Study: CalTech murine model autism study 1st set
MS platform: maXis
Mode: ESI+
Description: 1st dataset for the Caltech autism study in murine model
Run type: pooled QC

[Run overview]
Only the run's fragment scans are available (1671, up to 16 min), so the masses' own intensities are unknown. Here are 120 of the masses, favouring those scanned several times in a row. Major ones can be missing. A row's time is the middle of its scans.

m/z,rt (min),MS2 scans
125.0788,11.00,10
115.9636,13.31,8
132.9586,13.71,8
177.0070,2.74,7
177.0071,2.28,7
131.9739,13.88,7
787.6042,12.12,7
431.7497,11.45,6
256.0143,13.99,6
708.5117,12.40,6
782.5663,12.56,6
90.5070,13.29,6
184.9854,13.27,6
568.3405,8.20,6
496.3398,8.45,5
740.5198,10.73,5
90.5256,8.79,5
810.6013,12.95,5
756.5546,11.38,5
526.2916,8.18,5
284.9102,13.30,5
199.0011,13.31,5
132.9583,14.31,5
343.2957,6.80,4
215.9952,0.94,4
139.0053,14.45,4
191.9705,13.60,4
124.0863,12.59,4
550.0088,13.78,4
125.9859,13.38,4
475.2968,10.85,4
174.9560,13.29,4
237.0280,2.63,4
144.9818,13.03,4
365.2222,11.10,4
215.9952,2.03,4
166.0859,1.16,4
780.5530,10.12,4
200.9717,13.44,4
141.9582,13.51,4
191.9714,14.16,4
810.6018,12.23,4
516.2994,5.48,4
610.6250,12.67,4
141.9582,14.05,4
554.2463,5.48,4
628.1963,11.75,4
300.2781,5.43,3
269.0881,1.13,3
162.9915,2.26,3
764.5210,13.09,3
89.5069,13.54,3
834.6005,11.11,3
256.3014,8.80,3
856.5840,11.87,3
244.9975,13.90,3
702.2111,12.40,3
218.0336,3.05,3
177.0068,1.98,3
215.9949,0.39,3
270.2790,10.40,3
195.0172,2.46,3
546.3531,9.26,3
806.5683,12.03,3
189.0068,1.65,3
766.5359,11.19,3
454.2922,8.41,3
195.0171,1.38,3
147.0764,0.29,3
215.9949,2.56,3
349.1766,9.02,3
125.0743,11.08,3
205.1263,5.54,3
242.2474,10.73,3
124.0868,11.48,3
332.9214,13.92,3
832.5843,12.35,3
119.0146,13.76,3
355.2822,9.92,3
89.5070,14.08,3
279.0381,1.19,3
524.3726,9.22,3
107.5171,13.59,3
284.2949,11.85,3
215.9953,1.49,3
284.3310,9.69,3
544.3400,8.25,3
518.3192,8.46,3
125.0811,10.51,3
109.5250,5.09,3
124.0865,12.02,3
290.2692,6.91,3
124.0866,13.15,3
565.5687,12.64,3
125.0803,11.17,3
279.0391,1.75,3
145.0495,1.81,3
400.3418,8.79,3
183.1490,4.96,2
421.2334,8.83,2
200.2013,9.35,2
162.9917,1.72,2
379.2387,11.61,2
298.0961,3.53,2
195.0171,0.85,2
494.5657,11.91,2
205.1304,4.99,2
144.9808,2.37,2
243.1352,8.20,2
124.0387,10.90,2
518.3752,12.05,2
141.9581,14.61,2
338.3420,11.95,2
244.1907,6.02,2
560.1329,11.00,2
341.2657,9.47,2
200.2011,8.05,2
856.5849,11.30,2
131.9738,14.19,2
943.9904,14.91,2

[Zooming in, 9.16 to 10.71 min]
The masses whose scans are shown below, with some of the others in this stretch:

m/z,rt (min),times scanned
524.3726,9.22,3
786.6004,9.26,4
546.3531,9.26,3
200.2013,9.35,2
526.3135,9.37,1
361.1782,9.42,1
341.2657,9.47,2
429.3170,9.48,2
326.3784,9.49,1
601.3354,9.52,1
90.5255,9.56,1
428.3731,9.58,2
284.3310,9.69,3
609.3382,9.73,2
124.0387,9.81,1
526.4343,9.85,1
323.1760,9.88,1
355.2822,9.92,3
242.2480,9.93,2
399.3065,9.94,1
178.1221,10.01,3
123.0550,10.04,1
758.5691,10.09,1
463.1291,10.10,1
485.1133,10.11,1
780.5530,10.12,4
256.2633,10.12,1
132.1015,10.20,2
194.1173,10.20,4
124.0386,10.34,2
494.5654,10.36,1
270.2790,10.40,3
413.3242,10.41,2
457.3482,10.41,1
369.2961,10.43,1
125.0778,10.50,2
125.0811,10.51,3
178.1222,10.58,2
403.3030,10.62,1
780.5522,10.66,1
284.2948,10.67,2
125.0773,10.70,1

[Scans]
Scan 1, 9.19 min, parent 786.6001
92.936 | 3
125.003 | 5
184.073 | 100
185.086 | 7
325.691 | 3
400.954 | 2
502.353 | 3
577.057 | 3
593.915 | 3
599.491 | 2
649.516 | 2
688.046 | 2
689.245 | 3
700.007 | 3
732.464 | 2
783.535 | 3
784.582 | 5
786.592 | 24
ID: phosphatidylcholine; PC 36:2; C44H84NO8P; [M+H]+.
Peaks:
- 184.073: C5H15NO4P+
- 786.592: C44H85NO8P+ precursor

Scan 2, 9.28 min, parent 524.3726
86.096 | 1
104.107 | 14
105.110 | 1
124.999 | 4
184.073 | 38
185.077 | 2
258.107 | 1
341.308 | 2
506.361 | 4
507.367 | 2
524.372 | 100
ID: Lipid: LPC 18:0 (C26H54NO7P, [M+H]+).
Peaks:
- 104.107: C5H14NO+
- 124.999: C2H6O4P+
- 184.073: C5H15NO4P+
- 506.361: C26H53NO6P+ loss of H2O
- 524.372: C26H55NO7P+ precursor

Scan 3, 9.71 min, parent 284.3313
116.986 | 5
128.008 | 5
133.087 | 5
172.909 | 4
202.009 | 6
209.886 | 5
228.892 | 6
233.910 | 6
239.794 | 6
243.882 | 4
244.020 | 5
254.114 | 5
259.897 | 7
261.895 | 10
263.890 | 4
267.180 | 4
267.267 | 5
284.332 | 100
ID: Best ion formula, uncertain: C19H42N+.

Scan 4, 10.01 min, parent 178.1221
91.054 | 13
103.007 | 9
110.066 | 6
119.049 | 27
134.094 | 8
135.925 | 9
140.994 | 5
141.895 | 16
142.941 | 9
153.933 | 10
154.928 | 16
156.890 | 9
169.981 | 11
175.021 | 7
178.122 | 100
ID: Best ion formula, uncertain: C11H16NO+.

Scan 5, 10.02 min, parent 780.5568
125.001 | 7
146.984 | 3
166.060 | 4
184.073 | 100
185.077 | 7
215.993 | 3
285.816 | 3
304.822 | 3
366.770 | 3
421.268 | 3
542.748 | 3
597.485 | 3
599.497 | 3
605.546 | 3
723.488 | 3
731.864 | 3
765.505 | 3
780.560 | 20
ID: Probably PC 36:5, C44H78NO8P, as [M+H]+. (p = 0.74).
Peaks:
- 184.073: C5H15NO4P+
- 780.560: C44H79NO8P+ precursor

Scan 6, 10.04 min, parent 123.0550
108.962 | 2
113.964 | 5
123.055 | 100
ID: Ion formula C6H7N2O+; adduct and structure open. This scan alone may not settle the call.

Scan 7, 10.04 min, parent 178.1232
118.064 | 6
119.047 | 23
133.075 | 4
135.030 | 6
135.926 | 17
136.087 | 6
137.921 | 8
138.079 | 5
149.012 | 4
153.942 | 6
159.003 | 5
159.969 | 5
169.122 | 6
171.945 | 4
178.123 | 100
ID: Ion formula C11H16NO+; adduct and structure open. This scan alone may not settle the call.

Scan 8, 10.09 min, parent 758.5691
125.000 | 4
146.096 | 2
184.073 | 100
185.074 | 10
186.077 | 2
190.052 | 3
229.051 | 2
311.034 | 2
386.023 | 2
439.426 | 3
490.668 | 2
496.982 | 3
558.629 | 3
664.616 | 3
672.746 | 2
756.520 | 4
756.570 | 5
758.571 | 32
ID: Level 3: PC 34:2 | C42H80NO8P | [M+H]+.
Peaks:
- 184.073: C5H15NO4P+

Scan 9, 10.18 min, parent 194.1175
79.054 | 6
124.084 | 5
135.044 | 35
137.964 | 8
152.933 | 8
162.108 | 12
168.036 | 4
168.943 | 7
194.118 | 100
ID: Best ion formula, uncertain: C11H16NO2+.

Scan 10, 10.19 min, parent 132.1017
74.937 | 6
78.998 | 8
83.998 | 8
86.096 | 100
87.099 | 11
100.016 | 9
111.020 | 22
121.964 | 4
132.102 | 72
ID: Tentatively Leucine, CC(C)CC(N)C(=O)O or a related isomer (C6H13NO2, [M+H]+). (p = 0.67). Likely class: Carboxylic acids and derivatives. This scan alone may not settle the call.
Peaks:
- 86.096: C5H12N+ loss of CH2O2
- 132.102: C6H14NO2+ precursor

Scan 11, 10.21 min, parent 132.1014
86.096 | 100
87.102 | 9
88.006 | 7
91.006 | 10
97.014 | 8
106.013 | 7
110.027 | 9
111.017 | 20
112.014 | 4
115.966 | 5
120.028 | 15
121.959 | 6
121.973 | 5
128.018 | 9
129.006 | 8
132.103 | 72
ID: Tentatively Leucine, CC(C)CC(N)C(=O)O or a related isomer (C6H13NO2, [M+H]+). (p = 0.57). Likely class: Carboxylic acids and derivatives. This scan alone may not settle the call.
Peaks:
- 86.096: C5H12N+ loss of CH2O2
- 132.103: C6H14NO2+ precursor

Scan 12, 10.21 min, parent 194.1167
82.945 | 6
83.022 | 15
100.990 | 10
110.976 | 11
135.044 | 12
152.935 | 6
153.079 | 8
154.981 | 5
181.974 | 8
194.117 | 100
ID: Best ion formula, uncertain: C11H16NO2+. This scan alone may not settle the call.

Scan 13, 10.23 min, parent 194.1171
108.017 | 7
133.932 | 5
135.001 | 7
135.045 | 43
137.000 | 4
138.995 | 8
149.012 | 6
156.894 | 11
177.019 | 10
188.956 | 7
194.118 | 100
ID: Best ion formula, uncertain: C11H16NO2+.

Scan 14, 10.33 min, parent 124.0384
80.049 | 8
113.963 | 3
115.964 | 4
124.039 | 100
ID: Likely formula C6H5NO2 ([M+H]+, ion C6H6NO2+). This scan alone may not settle the call. (p = 0.84).
Structure candidates for C6H5NO2 [M+H]+, most likely first:
- nicotinic acid, O=C(O)c1cccnc1: 39%
- Picolinic acid, O=C(O)c1ccccn1: 8%
- Isonicotinic acid, O=C(O)c1ccncc1: 8%
- something else: 45%
Peaks:
- 80.049: C5H6N+ loss of CO2
- 124.039: C6H6NO2+ precursor

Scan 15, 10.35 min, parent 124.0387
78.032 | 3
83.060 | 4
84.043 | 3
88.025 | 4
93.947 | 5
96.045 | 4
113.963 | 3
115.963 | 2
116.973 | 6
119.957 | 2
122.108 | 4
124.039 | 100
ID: Best ion formula, uncertain: C6H6NO2+.

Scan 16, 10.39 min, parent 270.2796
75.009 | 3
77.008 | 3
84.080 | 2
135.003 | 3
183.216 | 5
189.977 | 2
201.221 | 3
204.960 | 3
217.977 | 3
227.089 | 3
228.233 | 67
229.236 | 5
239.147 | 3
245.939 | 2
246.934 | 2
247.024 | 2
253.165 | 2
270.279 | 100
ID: Best ion formula, uncertain: C17H36NO+. (p = 0.73).
Structure candidates for C17H35NO [M+H]+, most likely first:
- N-(propan-2-yl)tetradecanamide, CCCCCCCCCCCCCC(=O)NC(C)C: 14%
- 12-methyl-N-propan-2-yltridecanamide, CC(C)CCCCCCCCCCC(=O)NC(C)C: 6%
- something else: 80%
Peaks:
- 201.221: C13H29O+ loss of C4H7N
- 228.233: C14H30NO+ loss of C3H6
- 270.279: C17H36NO+ precursor

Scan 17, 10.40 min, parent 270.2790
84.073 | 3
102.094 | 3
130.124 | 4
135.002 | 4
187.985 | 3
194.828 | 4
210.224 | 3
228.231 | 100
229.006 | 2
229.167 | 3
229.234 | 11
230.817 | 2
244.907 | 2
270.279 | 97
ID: Ion formula C17H36NO+; adduct and structure open. This scan alone may not settle the call. (p = 0.91).
Structure candidates for C17H35NO [M+H]+, most likely first:
- N-(propan-2-yl)tetradecanamide, CCCCCCCCCCCCCC(=O)NC(C)C: 12%
- 12-methyl-N-propan-2-yltridecanamide, CC(C)CCCCCCCCCCC(=O)NC(C)C: 5%
- Capsi-amide, CC(=O)NCCCCCCCCCCCCC(C)C: 3%
- something else: 80%
Peaks:
- 228.231: C14H30NO+ loss of C3H6
- 270.279: C17H36NO+ precursor

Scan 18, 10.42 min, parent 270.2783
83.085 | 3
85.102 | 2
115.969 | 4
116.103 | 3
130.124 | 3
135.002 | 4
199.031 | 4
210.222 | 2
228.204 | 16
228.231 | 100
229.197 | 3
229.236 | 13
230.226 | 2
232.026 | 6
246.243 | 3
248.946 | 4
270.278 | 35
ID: Ion formula C17H36NO+; adduct and structure open. This scan alone may not settle the call. (p = 0.91).
Structure candidates for C17H35NO [M+H]+, most likely first:
- N-(propan-2-yl)tetradecanamide, CCCCCCCCCCCCCC(=O)NC(C)C: 12%
- 12-methyl-N-propan-2-yltridecanamide, CC(C)CCCCCCCCCCC(=O)NC(C)C: 5%
- Capsi-amide, CC(=O)NCCCCCCCCCCCCC(C)C: 3%
- something else: 80%
Peaks:
- 228.231: C14H30NO+ loss of C3H6
- 270.278: C17H36NO+ precursor

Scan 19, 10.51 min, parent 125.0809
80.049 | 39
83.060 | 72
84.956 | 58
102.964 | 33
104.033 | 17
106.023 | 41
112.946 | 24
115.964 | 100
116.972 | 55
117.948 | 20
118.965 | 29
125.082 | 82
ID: No annotation.

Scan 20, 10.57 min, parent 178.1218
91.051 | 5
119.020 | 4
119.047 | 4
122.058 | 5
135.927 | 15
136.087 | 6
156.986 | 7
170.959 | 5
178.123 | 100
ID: Ion formula C11H16NO+; adduct and structure open. This scan alone may not settle the call.

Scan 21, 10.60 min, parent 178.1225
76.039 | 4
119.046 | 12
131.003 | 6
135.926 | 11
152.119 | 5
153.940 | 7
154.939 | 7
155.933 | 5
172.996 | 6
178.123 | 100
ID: Best ion formula, uncertain: C11H16NO+.

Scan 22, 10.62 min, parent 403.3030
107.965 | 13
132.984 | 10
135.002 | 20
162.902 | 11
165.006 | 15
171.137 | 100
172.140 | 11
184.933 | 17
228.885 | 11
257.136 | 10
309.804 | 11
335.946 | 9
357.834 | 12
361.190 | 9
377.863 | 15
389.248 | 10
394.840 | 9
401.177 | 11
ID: Best ion formula, uncertain: C22H43O6+. This scan alone may not settle the call. Some main peaks are unassigned, so the spectrum may be mixed.

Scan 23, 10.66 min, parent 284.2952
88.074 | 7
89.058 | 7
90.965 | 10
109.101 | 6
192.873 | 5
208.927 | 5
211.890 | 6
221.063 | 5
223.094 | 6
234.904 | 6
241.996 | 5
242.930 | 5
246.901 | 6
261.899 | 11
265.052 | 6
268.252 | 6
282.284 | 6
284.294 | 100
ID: Best ion formula, uncertain: C18H38NO+.

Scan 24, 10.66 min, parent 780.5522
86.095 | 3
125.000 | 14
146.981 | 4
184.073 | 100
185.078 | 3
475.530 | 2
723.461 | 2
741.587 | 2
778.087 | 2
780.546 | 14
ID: Likely formula C44H78NO8P ([M+H]+, ion C44H79NO8P+). (p = 0.91). Likely class: Glycerophospholipids. This scan alone may not settle the call.
Peaks:
- 125.000: C2H6O4P+
- 184.073: C5H15NO4P+
- 780.546: C44H79NO8P+ precursor

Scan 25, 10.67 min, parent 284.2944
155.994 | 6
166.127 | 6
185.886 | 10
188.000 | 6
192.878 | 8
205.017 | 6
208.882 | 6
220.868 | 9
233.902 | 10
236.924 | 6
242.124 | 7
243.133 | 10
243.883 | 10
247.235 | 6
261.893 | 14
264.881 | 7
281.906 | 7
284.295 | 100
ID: Best ion formula, uncertain: C18H38NO+.

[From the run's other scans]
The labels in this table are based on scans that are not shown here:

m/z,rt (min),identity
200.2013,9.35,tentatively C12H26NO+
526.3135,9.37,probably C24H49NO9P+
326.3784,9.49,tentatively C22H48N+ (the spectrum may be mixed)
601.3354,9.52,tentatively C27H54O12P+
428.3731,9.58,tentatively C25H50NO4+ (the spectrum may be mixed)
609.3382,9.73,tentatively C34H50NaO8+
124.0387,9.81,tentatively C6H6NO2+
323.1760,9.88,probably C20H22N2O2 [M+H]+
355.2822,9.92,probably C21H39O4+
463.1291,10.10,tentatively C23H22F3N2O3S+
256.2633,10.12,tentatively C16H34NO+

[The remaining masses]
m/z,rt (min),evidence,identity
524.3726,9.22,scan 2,"LPC 18:0, C26H54NO7P [M+H]+"
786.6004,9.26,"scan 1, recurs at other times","PC 36:2, C44H84NO8P [M+H]+ (perhaps background, or a peak's tail)"
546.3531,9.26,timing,probably [M+Na]+ of the molecule that gives 524.3726 (LPC 18:0)
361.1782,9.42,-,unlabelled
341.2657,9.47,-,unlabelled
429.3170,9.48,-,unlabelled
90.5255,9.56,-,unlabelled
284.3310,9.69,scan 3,tentatively C19H42N+
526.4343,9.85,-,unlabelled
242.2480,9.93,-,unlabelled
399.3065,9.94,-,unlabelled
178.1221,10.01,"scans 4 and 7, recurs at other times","tentatively C11H16NO+ (perhaps background, or a peak's tail)"
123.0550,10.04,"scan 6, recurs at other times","probably C6H7N2O+ (perhaps background, or a peak's tail)"
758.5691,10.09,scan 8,"PC 34:2, C42H80NO8P [M+H]+"
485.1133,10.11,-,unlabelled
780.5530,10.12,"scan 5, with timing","likely PC 36:5, C44H78NO8P [M+H]+, though it may just be [M+Na]+ of the molecule that gives 758.5691 (PC 34:2)"
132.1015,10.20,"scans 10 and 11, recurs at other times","tentatively Leucine or an isomer, C6H13NO2 [M+H]+ (perhaps background, or a peak's tail)"
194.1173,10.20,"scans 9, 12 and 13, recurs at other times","tentatively C11H16NO2+ (perhaps background, or a peak's tail)"
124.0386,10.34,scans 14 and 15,probably C6H5NO2 [M+H]+
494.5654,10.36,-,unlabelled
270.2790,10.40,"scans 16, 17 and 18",tentatively C17H36NO+
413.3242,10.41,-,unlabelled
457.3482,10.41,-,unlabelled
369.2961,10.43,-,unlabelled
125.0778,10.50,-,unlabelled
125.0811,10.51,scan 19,unlabelled
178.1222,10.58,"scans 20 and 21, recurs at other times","probably C11H16NO+ (perhaps background, or a peak's tail)"
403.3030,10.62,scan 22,tentatively C22H43O6+ (the spectrum may be mixed)
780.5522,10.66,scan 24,probably C44H78NO8P [M+H]+
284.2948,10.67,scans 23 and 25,tentatively C18H38NO+
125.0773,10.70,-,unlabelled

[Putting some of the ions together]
- At 9.22 min, 2 masses probably come from one molecule, LPC 18:0 (C26H54NO7P): 524.3726 [M+H]+ and 546.3531 [M+Na]+.